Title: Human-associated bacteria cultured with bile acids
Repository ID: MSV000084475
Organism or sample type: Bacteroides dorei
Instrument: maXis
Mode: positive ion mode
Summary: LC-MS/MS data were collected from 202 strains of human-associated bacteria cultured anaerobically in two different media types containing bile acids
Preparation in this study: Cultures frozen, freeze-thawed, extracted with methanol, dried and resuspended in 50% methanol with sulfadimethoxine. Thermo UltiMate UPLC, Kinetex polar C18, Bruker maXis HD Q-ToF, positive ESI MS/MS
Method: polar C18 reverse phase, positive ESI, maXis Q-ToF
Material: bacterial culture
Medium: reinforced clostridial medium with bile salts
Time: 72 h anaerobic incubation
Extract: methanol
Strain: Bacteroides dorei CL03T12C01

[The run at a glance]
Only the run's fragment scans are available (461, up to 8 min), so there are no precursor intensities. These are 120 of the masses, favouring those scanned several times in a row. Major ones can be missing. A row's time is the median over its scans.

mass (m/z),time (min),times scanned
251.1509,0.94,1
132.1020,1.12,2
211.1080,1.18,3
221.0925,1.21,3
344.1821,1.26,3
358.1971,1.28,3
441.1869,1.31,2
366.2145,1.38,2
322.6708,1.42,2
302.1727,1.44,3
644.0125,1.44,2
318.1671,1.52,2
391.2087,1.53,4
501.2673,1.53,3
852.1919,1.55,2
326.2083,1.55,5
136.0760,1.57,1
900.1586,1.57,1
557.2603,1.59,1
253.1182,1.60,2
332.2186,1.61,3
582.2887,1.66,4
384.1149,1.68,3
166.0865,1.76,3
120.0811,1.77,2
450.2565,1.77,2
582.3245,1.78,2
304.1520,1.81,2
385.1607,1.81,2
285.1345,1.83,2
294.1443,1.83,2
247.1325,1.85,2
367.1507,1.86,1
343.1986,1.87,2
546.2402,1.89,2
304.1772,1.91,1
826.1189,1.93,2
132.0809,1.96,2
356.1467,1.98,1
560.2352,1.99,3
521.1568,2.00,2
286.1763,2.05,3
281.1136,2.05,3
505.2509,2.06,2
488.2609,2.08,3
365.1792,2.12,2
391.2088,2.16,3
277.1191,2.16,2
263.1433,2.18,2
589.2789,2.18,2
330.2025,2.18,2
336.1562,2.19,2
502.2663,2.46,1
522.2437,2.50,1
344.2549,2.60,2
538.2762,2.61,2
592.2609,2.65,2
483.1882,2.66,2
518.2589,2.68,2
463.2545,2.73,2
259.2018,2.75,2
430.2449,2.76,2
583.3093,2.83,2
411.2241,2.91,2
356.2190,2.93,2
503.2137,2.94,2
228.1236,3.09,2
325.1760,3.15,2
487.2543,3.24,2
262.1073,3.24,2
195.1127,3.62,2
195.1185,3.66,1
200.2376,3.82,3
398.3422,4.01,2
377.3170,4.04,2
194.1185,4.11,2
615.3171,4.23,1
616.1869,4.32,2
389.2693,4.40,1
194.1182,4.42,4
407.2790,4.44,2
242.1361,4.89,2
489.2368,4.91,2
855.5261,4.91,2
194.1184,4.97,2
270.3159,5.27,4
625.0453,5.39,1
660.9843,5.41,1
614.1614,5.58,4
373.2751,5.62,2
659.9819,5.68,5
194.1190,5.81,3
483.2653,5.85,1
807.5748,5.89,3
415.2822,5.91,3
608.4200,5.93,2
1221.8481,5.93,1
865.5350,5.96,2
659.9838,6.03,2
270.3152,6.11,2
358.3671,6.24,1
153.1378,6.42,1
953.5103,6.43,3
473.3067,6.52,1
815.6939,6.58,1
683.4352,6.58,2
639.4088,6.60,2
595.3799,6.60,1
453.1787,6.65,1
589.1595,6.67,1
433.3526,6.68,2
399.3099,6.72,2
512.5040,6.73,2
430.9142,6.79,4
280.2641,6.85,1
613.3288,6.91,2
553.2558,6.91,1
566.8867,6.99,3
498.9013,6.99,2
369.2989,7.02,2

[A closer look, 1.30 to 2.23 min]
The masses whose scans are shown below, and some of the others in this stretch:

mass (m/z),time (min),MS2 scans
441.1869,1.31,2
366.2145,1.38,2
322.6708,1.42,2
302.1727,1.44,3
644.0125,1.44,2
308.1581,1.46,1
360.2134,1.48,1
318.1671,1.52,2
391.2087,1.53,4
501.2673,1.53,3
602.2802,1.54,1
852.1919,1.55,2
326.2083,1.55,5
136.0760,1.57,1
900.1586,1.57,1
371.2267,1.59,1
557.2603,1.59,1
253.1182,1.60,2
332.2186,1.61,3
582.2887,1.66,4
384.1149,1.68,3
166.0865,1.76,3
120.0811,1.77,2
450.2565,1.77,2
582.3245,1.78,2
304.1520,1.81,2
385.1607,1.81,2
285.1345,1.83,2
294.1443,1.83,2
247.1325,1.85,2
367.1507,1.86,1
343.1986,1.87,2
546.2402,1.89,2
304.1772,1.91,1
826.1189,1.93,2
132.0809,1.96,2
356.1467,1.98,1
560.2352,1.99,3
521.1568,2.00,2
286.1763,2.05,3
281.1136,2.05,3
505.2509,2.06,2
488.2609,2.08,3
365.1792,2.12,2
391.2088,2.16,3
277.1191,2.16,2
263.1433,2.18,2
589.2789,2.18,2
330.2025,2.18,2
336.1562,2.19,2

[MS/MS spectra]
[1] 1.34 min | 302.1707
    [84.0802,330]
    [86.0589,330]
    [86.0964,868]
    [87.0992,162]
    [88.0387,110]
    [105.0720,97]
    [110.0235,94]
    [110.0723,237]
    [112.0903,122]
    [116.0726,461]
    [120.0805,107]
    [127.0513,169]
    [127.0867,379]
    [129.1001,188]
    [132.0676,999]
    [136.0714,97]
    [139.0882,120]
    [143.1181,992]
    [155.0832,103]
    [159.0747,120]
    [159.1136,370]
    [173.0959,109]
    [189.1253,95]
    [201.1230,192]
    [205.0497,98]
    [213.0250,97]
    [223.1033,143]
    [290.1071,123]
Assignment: Ion formula probably C13H24N3O5+. (p = 0.79).
Structure candidates for C13H23N3O5 [M+H]+, most likely first: CC(C)CC(NC(=O)CN)C(=O)N1CC(O)CC1C(=O)O: 0.21 | CC(C)CC(N)C(=O)NCC(=O)N1CC(O)CC1C(=O)O (in silico): 0.03 | CCC(C)C(NC(=O)CN)C(=O)N1CC(O)CC1C(=O)O (in silico): 0.03 | other: 0.73
Assigned peaks: 84.0802 C5H10N+ | 86.0964 C5H12N+ | 88.0387 C3H6NO2+ | 110.0235 C5H4NO2+ (C8H20N2O3 lost) | 120.0805 C8H10N+ (C5H14N2O5 lost) | 127.0867 C6H11N2O+ (C7H13NO4 lost) | 132.0676 C8H8N2+• | 136.0714 C3H10N3O3+ (C10H14O2 lost) | 143.1181 C7H15N2O+ (C6H9NO4 lost) | 159.1136 C7H15N2O2+ (C6H9NO3 lost) | 173.0959 C12H13O+ | 201.1230 C9H17N2O3+ (C4H7NO2 lost)

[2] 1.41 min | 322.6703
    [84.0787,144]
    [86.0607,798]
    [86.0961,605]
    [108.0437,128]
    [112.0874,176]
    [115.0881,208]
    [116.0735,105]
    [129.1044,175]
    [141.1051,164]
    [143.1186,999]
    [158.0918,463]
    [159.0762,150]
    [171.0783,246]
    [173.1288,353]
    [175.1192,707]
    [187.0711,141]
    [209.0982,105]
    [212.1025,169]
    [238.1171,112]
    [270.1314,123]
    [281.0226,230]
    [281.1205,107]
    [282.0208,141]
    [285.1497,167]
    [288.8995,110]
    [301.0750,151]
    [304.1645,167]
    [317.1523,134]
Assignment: Low-mass fragments fit 86.0961 C5H12N+, 86.0607 C4H8NO+. Formula: undetermined. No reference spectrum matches.

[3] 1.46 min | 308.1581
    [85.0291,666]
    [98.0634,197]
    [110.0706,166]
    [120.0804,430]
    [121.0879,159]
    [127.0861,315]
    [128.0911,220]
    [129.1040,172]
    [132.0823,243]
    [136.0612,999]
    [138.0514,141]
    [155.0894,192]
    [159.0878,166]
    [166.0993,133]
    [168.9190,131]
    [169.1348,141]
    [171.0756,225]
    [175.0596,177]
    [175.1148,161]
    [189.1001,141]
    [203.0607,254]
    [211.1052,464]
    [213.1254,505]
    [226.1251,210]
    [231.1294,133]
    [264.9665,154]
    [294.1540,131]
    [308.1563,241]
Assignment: Ion C13H23N3NaO4+, likely [M+Na]+ of C13H23N3O4; structure open. This ion alone may not settle the call. (p = 0.87).
Assigned peaks: 85.0291 C4H5O2+ | 110.0706 C5H8N3+ (C8H15NaO4 lost) | 120.0804 C8H10N+ (C5H13N2NaO4 lost) | 121.0879 C8H11N+• | 127.0861 C6H11N2O+ (C7H12NNaO3 lost) | 136.0612 C4H10NO4+ (C9H13N2Na lost) | 166.0993 C10H14O2+• | 171.0756 C7H11N2O3+ (C6H12NNaO lost) | 189.1001 C9H14N2NaO+ (C4H9NO3 lost) | 211.1052 C8H16N2NaO3+ (C5H7NO lost) | 213.1254 C13H15N3+• | 308.1563 C13H23N3NaO4+ precursor

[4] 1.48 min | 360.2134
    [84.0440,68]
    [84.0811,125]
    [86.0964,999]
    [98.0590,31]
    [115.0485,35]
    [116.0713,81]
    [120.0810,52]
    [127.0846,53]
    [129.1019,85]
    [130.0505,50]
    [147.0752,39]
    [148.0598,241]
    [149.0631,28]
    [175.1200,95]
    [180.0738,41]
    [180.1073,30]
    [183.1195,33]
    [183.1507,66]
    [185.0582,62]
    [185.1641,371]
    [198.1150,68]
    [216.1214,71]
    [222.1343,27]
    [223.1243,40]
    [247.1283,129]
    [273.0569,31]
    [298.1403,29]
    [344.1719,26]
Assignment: Tentatively Leu-Val-Glu, CC(C)CC(N)C(=O)NC(C(=O)NC(CCC(=O)O)C(=O)O)C(C)C or a related isomer (C16H29N3O6, [M+H]+). (p = 0.51).
Structure candidates for C16H29N3O6 [M+H]+, most likely first: Leu-Val-Glu, CC(C)CC(N)C(=O)NC(C(=O)NC(CCC(=O)O)C(=O)O)C(C)C: 0.28 | Ile-Val-Glu, CCC(C)C(N)C(=O)NC(C(=O)NC(CCC(=O)O)C(=O)O)C(C)C: 0.13 | other: 0.59
Assigned peaks: 84.0440 C4H6NO+ | 84.0811 C5H10N+ | 86.0964 C5H12N+ | 116.0713 C5H10NO2+ | 120.0810 C8H10N+ | 129.1019 C6H13N2O+ | 130.0505 C5H8NO3+ | 148.0598 C5H10NO4+ | 185.1641 C10H21N2O+ (C6H9NO5 lost) | 247.1283 C10H19N2O5+ (C6H11NO lost)

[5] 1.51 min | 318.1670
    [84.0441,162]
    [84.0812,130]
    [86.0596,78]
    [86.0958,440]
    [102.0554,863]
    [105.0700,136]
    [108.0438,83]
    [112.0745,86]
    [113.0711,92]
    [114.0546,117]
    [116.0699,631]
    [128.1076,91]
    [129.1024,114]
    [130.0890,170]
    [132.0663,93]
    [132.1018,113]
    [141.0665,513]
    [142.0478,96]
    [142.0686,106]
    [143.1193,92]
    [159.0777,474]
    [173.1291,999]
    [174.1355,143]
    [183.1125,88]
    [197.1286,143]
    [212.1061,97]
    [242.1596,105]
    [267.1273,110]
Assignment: Ion C13H24N3O6+, likely [M+H]+ of C13H23N3O6; structure open. A better scan would help confirm this. (p = 0.87).
Structure candidates for C13H23N3O6 [M+H]+, most likely first: Gly-Glu-Leu, CC(C)CC(NC(=O)C(CCC(=O)O)NC(=O)CN)C(=O)O: 0.10 | Gly-Glu-Ile, CCC(C)C(NC(=O)C(CCC(=O)O)NC(=O)CN)C(=O)O: 0.06 | other: 0.84
Assigned peaks: 84.0441 C4H6NO+ | 84.0812 C5H10N+ | 86.0596 C4H8NO+ | 86.0958 C5H12N+ | 102.0554 C4H8NO2+ | 105.0700 C8H9+ | 108.0438 C6H6NO+ | 113.0711 C5H9N2O+ | 114.0546 C5H8NO2+ | 116.0699 C5H10NO2+ | 128.1076 C7H14NO+ (C6H10N2O5 lost) | 129.1024 C6H13N2O+ (C7H11NO5 lost) | 132.0663 C5H10NO3+ (C8H14N2O3 lost) | 132.1018 C6H14NO2+ (C7H10N2O4 lost) | 141.0665 C6H9N2O2+ (C7H15NO4 lost) | 173.1291 C8H17N2O2+ (C5H7NO4 lost) | 183.1125 C9H15N2O2+ (C4H9NO4 lost) | 197.1286 C10H17N2O2+ (C3H7NO4 lost)

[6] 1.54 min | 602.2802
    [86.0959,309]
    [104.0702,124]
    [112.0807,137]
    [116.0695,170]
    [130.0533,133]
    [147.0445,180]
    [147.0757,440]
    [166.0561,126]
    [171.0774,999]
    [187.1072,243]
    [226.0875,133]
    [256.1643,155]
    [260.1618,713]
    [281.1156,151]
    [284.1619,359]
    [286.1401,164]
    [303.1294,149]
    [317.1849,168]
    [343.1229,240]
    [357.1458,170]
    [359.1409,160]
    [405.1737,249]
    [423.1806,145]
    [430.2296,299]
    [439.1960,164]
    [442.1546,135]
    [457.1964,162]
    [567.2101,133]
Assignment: Ion C24H40N7O11+, likely [M+H]+ of C24H39N7O11; structure open. A better scan would help confirm this. (p = 0.81).
Assigned peaks: 86.0959 C5H12N+ | 104.0702 C4H10NO2+ | 130.0533 C8H6N2+• | 147.0445 C9H7O2+ | 147.0757 C5H11N2O3+ | 171.0774 C7H11N2O3+ | 187.1072 C8H15N2O3+ | 226.0875 C14H12NO2+ | 317.1849 C18H25N2O3+ | 359.1409 C10H23N4O10+

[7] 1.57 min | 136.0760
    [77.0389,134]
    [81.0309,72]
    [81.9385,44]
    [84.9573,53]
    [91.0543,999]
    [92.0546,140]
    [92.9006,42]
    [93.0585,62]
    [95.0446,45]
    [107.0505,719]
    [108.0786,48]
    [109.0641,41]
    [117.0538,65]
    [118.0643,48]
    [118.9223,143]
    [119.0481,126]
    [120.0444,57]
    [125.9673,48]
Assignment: Composition C8H10NO+; not identified further. A better scan would help confirm this. (p = 0.98).
Assigned peaks: 77.0389 C6H5+ (C2H5NO lost) | 91.0543 C7H7+ (CH3NO lost) | 109.0641 C7H9O+ (HCN lost) | 118.0643 C8H8N+ (H2O lost) | 120.0444 C7H6NO+ (CH4 lost)

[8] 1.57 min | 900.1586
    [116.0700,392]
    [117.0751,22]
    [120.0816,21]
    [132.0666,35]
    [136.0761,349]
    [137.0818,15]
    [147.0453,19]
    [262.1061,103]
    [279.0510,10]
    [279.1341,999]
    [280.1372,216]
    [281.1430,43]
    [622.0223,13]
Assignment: Low-mass fragments fit 136.0761 C8H10NO+, 116.0700 C5H10NO2+. Formula: undetermined. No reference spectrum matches.

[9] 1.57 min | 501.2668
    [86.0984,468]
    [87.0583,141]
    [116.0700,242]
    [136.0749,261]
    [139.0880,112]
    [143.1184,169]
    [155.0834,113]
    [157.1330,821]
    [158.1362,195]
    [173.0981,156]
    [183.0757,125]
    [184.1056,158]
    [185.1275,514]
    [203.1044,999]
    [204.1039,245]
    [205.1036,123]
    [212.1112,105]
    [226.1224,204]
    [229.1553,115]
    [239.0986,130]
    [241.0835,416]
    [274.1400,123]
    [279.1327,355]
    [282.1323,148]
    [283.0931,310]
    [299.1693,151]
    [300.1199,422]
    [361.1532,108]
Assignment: Ion formula probably C21H37N6O8+. (p = 0.55).
Structure candidates for C21H36N6O8 [M+H]+, most likely first: CC(C)CC(NC(=O)C(C)N)C(=O)NC(CC(N)=O)C(=O)NC(CO)C(=O)N1CCCC1C(=O)O: 0.14 | CCC(C)C(N)C(=O)NC(C)C(=O)NCC(=O)NCC(=O)N1CCCC1C(=O)NC(CO)C(=O)O: 0.06 | other: 0.80
Assigned peaks: 116.0700 C5H10NO2+ | 136.0749 C8H10NO+ | 143.1184 C7H15N2O+ | 157.1330 C8H17N2O+ | 183.0757 C8H11N2O3+ | 184.1056 C6H12N6O+• | 203.1044 C9H11N6+ | 226.1224 C15H16NO+ | 229.1553 C11H21N2O3+ | 239.0986 C6H15N4O6+ | 241.0835 C11H9N6O+ | 274.1400 C11H20N3O5+ | 283.0931 C12H15N2O6+ | 299.1693 C12H27O8+ | 300.1199 C12H18N3O6+

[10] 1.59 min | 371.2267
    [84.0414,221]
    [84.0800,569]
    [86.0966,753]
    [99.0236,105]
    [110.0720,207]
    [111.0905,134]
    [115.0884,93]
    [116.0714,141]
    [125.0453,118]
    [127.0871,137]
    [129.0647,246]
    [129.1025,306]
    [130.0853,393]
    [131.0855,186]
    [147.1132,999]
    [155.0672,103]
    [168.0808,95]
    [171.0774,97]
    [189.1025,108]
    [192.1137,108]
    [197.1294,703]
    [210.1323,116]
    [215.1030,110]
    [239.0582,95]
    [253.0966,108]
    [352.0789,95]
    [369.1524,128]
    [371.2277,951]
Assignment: Ion formula probably C17H31N4O5+. A better scan would help confirm this. (p = 0.90).
Assigned peaks: 84.0800 C5H10N+ | 86.0966 C5H12N+ | 110.0720 C5H8N3+ | 116.0714 C5H10NO2+ | 127.0871 C6H11N2O+ | 129.1025 C6H13N2O+ | 131.0855 C10H11+ | 147.1132 C6H15N2O2+ | 168.0808 C12H10N+ | 171.0774 C7H11N2O3+ | 189.1025 C11H13N2O+ | 192.1137 C10H14N3O+ (C7H17NO4 lost) | 197.1294 C10H17N2O2+ (C7H14N2O3 lost) | 215.1030 C9H15N2O4+ (C8H16N2O lost) | 371.2277 C17H31N4O5+ precursor

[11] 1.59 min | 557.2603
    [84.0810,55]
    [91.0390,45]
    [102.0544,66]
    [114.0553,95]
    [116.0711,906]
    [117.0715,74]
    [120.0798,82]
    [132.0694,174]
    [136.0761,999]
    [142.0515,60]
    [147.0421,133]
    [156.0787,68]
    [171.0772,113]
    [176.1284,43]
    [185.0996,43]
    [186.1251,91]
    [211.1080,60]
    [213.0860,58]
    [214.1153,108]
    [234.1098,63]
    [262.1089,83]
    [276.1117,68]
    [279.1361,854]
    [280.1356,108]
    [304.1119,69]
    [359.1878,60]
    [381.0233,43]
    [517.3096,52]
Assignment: Composition C28H37N4O8+; not identified further. (p = 0.99).
Assigned peaks: 84.0810 C5H10N+ | 91.0390 C3H7O3+ | 102.0544 C4H8NO2+ | 114.0553 C5H8NO2+ | 116.0711 C5H10NO2+ | 120.0798 C8H10N+ | 136.0761 C8H10NO+ | 147.0421 C7H5N3O+• | 171.0772 C7H11N2O3+ | 176.1284 C8H18NO3+ | 211.1080 C10H15N2O3+ | 213.0860 C9H13N2O4+ | 262.1089 C14H16NO4+ | 276.1117 C17H14N3O+ | 279.1361 C17H17N3O+• | 304.1119 C23H14N+

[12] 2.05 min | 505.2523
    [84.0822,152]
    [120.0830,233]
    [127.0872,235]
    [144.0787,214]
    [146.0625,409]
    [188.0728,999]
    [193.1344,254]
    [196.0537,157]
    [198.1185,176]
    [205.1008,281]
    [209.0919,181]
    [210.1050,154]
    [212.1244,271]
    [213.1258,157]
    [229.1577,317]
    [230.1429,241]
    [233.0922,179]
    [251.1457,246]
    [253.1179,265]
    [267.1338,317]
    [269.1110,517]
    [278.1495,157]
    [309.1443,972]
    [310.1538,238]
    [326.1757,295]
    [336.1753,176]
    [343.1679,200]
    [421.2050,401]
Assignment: Ion formula probably C21H37N4O10+. A better scan would help confirm this. (p = 0.52).
Assigned peaks: 127.0872 C6H11N2O+ | 193.1344 C11H17N2O+ | 205.1008 C16H13+ | 209.0919 C10H13N2O3+ | 210.1050 C15H14O+• | 212.1244 C6H18N3O5+ | 213.1258 C13H15N3+• | 229.1577 C16H21O+ | 233.0922 C12H13N2O3+ | 253.1179 C12H17N2O4+ | 267.1338 C13H19N2O4+ | 278.1495 C14H20N3O3+ | 309.1443 C15H21N2O5+ (C6H16N2O5 lost) | 310.1538 C18H20N3O2+ | 326.1757 C20H24NO3+ | 336.1753 C13H26N3O7+ (C8H11NO3 lost)

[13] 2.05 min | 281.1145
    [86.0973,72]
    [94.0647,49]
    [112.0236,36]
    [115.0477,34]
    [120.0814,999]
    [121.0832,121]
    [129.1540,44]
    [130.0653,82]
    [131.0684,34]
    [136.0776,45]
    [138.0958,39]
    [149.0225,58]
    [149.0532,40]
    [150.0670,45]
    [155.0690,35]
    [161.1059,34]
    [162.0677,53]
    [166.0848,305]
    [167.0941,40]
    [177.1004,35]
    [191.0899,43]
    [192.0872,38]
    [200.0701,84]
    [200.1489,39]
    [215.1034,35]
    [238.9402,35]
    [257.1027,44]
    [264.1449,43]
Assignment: Ion C13H17N2O5+, likely [M+H]+ of C13H16N2O5; structure open. (p = 0.84).
Assigned peaks: 86.0973 C5H12N+ (C8H5NO5 lost) | 94.0647 C6H8N+ (C7H9NO5 lost) | 120.0814 C8H10N+ (C5H7NO5 lost) | 130.0653 C9H8N+ (C4H9NO5 lost) | 149.0225 C8H5O3+ (C5H12N2O2 lost) | 200.0701 C12H10NO2+

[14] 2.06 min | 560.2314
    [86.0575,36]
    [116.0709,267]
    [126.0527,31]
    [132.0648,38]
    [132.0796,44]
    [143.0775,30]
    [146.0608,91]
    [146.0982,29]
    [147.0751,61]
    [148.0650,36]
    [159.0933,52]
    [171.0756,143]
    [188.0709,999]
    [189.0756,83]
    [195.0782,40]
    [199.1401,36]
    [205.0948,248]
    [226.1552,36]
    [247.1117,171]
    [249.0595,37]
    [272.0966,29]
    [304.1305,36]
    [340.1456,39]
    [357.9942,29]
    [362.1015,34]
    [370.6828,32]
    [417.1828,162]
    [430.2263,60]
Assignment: Low-mass fragments fit 171.0756 C7H11N2O3+, 116.0709 C5H10NO2+. Formula: undetermined. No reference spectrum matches.

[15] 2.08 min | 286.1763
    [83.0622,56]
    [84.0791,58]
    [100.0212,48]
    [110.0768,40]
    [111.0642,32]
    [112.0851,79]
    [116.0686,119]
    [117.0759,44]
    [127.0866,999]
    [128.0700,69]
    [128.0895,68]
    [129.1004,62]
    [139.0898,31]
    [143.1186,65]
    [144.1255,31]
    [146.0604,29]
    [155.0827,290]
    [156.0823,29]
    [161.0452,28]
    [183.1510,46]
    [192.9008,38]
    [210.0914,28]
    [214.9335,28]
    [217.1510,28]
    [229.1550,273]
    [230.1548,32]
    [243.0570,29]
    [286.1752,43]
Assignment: Ion C13H24N3O4+, likely [M+H]+ of C13H23N3O4; structure open. A better scan would help confirm this. (p = 0.84).
Structure candidates for C13H23N3O4 [M+H]+, most likely first: Gly-Pro-Ile, CCC(C)C(NC(=O)C1CCCN1C(=O)CN)C(=O)O: 0.11 | Gly-Pro-Leu, CC(C)CC(NC(=O)C1CCCN1C(=O)CN)C(=O)O: 0.07 | other: 0.82
Assigned peaks: 127.0866 C6H11N2O+ (C7H13NO3 lost) | 128.0700 C6H10NO2+ (C7H14N2O2 lost) | 143.1186 C7H15N2O+ (C6H9NO3 lost) | 229.1550 C11H21N2O3+ (C2H3NO lost) | 286.1752 C13H24N3O4+ precursor

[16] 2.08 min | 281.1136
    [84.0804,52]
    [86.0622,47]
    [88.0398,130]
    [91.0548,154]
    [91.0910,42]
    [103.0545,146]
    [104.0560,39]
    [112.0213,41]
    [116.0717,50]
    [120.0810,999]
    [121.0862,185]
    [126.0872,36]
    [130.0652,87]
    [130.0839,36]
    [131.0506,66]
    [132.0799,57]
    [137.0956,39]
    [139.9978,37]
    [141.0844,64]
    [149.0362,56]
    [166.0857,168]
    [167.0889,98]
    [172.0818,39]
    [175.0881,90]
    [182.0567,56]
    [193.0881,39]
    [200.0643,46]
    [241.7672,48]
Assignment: Tentatively Asp-Phe, NC(CC(=O)O)C(=O)NC(Cc1ccccc1)C(=O)O or a related isomer (C13H16N2O5, [M+H]+). (p = 0.56). Class: Carboxylic acids and derivatives.
Assigned peaks: 84.0804 C5H10N+ (C8H7NO5 lost) | 88.0398 C3H6NO2+ (C10H11NO3 lost) | 91.0548 C7H7+ (C6H10N2O5 lost) | 103.0545 C8H7+ (C5H10N2O5 lost) | 120.0810 C8H10N+ (C5H7NO5 lost) | 130.0652 C9H8N+ (C4H9NO5 lost) | 132.0799 C9H10N+ (C4H7NO5 lost) | 166.0857 C9H12NO2+ (C4H5NO3 lost)

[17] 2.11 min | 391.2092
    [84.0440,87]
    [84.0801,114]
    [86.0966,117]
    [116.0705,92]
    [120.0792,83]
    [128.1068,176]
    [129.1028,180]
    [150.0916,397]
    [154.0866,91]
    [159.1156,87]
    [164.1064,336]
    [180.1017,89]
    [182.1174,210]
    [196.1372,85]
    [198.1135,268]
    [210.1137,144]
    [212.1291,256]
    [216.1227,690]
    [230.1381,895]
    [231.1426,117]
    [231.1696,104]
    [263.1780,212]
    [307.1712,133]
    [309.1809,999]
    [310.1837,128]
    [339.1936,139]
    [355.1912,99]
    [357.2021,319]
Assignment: Ion formula probably C17H31N2O8+. A better scan would help confirm this. (p = 0.73).
Assigned peaks: 84.0440 C4H6NO+ | 84.0801 C5H10N+ | 86.0966 C5H12N+ | 116.0705 C5H10NO2+ | 128.1068 C7H14NO+ | 129.1028 C6H13N2O+ | 150.0916 C9H12NO+ | 154.0866 C8H12NO2+ | 164.1064 C10H14NO+ | 180.1017 C10H14NO2+ | 182.1174 C10H16NO2+ | 198.1135 C10H16NO3+ (C7H15NO5 lost) | 212.1291 C11H18NO3+ (C6H13NO5 lost) | 216.1227 C10H18NO4+ (C7H13NO4 lost) | 230.1381 C11H20NO4+ (C6H11NO4 lost) | 231.1696 C11H23N2O3+ (C6H8O5 lost) | 309.1809 C16H25N2O4+

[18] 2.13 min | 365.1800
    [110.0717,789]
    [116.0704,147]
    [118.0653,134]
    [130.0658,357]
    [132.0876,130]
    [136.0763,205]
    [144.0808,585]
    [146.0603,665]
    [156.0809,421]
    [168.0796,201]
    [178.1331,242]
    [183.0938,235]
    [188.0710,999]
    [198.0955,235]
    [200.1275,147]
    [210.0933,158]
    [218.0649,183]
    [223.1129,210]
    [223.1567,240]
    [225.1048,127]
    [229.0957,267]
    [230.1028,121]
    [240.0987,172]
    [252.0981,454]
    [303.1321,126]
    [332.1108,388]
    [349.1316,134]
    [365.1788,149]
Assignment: Low-mass fragments fit 156.0809 C11H10N+, 144.0808 C10H10N+, 136.0763 C8H10NO+, 130.0658 C9H8N+, 118.0653 C8H8N+, 116.0704 C5H10NO2+. Formula: undetermined. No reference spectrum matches.

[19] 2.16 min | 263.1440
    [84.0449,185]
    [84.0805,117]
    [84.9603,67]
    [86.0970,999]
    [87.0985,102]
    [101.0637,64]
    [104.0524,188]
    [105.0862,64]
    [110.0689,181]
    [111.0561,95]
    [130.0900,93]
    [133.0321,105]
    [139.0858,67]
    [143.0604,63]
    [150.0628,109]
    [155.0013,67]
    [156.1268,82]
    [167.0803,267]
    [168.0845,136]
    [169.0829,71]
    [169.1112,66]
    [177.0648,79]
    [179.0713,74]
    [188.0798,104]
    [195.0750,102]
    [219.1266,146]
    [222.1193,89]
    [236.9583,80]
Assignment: Tentatively Leu-met, CSCCC(NC(=O)C(N)CC(C)C)C(=O)O or a related isomer (C11H22N2O3S, [M+H]+). (p = 0.53). Class: Carboxylic acids and derivatives. A better scan would help confirm this.
Assigned peaks: 84.0449 C4H6NO+ (C7H17NO2S lost) | 84.0805 C5H10N+ (C6H13NO3S lost) | 86.0970 C5H12N+ (C6H11NO3S lost) | 104.0524 C4H10NS+ (C7H13NO3 lost) | 111.0561 C5H7N2O+ | 133.0321 C5H9O2S+ (C6H14N2O lost) | 139.0858 C7H11N2O+ | 168.0845 C9H14NS+

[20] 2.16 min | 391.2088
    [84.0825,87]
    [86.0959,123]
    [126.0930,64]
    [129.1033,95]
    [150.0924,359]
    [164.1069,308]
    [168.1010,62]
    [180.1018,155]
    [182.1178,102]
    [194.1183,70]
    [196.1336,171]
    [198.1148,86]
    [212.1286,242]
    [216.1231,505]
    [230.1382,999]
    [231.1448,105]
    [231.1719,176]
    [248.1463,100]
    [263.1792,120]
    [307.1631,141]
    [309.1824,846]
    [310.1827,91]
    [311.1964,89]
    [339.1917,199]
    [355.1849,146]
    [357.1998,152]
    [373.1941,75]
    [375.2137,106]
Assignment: Ion C17H31N2O8+, likely [M+H]+ of C17H30N2O8; structure open. A better scan would help confirm this. (p = 0.73).
Structure candidates for C17H30N2O8 [M+H]+, most likely first: CC(C)CC(NCC(=O)C(O)C(O)C(O)CO)C(=O)N1CCCC1C(=O)O (in silico): 0.13 | other: 0.87
Assigned peaks: 86.0959 C5H12N+ | 164.1069 C10H14NO+ | 168.1010 C9H14NO2+ | 180.1018 C10H14NO2+ | 182.1178 C10H16NO2+ | 194.1183 C11H16NO2+ (C6H15NO6 lost) | 196.1336 C11H18NO2+ (C6H13NO6 lost) | 212.1286 C11H18NO3+ (C6H13NO5 lost) | 216.1231 C10H18NO4+ (C7H13NO4 lost) | 230.1382 C11H20NO4+ (C6H11NO4 lost) | 309.1824 C16H25N2O4+ | 311.1964 C16H27N2O4+ (CH4O4 lost) | 355.1849 C17H27N2O6+ (2 H2O lost)

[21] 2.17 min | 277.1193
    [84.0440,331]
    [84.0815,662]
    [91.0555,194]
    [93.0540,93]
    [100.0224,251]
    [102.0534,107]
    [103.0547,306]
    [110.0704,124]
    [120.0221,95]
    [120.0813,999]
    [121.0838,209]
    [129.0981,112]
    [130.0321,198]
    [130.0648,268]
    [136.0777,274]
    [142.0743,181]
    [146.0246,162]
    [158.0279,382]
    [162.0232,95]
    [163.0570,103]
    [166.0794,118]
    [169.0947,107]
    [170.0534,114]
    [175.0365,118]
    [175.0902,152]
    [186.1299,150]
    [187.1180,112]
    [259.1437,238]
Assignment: Ion formula probably C14H17N2O4+.

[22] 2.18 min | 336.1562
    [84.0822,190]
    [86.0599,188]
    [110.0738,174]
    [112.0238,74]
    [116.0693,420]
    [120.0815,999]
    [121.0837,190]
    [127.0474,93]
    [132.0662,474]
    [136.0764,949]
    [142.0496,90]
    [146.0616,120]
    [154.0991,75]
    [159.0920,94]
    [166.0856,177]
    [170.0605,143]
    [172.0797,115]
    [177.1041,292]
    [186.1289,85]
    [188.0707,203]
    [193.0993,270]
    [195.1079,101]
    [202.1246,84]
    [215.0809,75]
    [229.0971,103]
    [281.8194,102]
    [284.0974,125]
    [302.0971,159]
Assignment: Ion C16H22N3O5+, likely [M+H]+ of C16H21N3O5; structure open. A better scan would help confirm this. (p = 0.79).
Structure candidates for C16H21N3O5 [M+H]+, most likely first: Gly-Tyr-Pro, NCC(=O)NC(Cc1ccc(O)cc1)C(=O)N1CCCC1C(=O)O: 0.15 | Tyr-Gly-Pro, NC(Cc1ccc(O)cc1)C(=O)NCC(=O)N1CCCC1C(=O)O: 0.09 | other: 0.76
Assigned peaks: 86.0599 C4H8NO+ | 112.0238 CH6NO5+ | 120.0815 C8H10N+ | 132.0662 C5H10NO3+ | 136.0764 C8H10NO+ | 142.0496 C6H8NO3+ (C10H14N2O2 lost) | 159.0920 C10H11N2+ (C6H11NO5 lost) | 166.0856 C9H12NO2+ (C7H10N2O3 lost) | 170.0605 C11H8NO+ (C5H14N2O4 lost) | 188.0707 C11H10NO2+ (C5H12N2O3 lost) | 215.0809 C12H11N2O2+ (C4H11NO3 lost) | 229.0971 C13H13N2O2+ (C3H9NO3 lost)

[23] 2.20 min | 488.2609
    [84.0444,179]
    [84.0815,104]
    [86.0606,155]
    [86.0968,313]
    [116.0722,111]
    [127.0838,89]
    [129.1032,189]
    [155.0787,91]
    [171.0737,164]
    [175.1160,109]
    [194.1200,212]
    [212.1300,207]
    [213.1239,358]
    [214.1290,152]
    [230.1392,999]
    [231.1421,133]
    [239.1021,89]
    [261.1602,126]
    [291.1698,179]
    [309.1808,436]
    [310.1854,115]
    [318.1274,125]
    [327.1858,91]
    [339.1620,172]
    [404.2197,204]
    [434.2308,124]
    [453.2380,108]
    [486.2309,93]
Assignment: Ion C22H38N3O9+, likely [M+H]+ of C22H37N3O9; structure open. A better scan would help confirm this. (p = 0.79).
Structure candidates for C22H37N3O9 [M+H]+, most likely first: CC(C)CC(NCC(=O)C(O)C(O)C(O)CO)C(=O)N1CCCC1C(=O)N1CCCC1C(=O)O (in silico): 0.07 | CCC(C)C(NCC(=O)C(O)C(O)C(O)CO)C(=O)N1CCCC1C(=O)N1CCCC1C(=O)O (in silico): 0.04 | other: 0.89
Assigned peaks: 84.0444 C4H6NO+ | 84.0815 C5H10N+ | 86.0606 C4H8NO+ | 86.0968 C5H12N+ | 129.1032 C6H13N2O+ | 212.1300 C14H16N2+• | 213.1239 C10H17N2O3+ | 230.1392 C11H20NO4+ | 239.1021 C11H15N2O4+ | 261.1602 C15H21N2O2+ | 291.1698 C16H23N2O3+ (C6H15NO6 lost) | 309.1808 C16H25N2O4+ (C6H13NO5 lost) | 404.2197 C21H30N3O5+ | 434.2308 C22H32N3O6+ (3 H2O lost)

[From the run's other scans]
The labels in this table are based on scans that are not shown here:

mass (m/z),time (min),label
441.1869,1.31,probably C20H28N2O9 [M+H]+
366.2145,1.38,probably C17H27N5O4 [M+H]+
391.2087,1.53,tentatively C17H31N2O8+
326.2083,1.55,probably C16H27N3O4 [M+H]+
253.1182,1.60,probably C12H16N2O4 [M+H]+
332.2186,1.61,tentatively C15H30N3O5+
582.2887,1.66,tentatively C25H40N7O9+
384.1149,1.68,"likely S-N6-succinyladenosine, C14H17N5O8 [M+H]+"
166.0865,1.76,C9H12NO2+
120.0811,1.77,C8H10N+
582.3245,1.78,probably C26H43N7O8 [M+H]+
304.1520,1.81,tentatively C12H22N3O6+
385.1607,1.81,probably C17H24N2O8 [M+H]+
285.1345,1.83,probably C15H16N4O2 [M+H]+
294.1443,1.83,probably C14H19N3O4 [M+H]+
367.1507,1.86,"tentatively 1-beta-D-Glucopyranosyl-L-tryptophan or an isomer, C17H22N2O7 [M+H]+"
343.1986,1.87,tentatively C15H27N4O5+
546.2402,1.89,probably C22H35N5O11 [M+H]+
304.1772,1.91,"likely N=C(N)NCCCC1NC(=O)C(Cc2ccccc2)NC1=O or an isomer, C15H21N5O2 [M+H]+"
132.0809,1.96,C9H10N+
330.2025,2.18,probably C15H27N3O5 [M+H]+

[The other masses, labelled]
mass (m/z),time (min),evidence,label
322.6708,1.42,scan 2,no label
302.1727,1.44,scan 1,tentatively C13H24N3O5+
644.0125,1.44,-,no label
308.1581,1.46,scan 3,probably C13H23N3O4 [M+Na]+
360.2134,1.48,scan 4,"tentatively Leu-Val-Glu or an isomer, C16H29N3O6 [M+H]+"
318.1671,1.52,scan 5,probably C13H23N3O6 [M+H]+
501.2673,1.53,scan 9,tentatively C21H37N6O8+
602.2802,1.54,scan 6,probably C24H39N7O11 [M+H]+
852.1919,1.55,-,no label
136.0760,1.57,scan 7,probably C8H10NO+
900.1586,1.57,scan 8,no label
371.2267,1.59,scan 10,tentatively C17H31N4O5+
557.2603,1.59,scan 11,C28H37N4O8+
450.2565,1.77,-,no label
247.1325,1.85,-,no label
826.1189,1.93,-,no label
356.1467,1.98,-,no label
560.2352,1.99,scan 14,no label
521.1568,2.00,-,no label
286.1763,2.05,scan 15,probably C13H23N3O4 [M+H]+
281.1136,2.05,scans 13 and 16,"tentatively Asp-Phe or an isomer, C13H16N2O5 [M+H]+"
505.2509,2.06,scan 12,tentatively C21H37N4O10+
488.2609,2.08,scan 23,probably C22H37N3O9 [M+H]+
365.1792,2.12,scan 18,no label
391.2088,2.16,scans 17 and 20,probably C17H30N2O8 [M+H]+
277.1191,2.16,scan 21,tentatively C14H17N2O4+
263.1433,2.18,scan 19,"tentatively Leu-met or an isomer, C11H22N2O3S [M+H]+"
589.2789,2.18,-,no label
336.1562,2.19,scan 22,probably C16H21N3O5 [M+H]+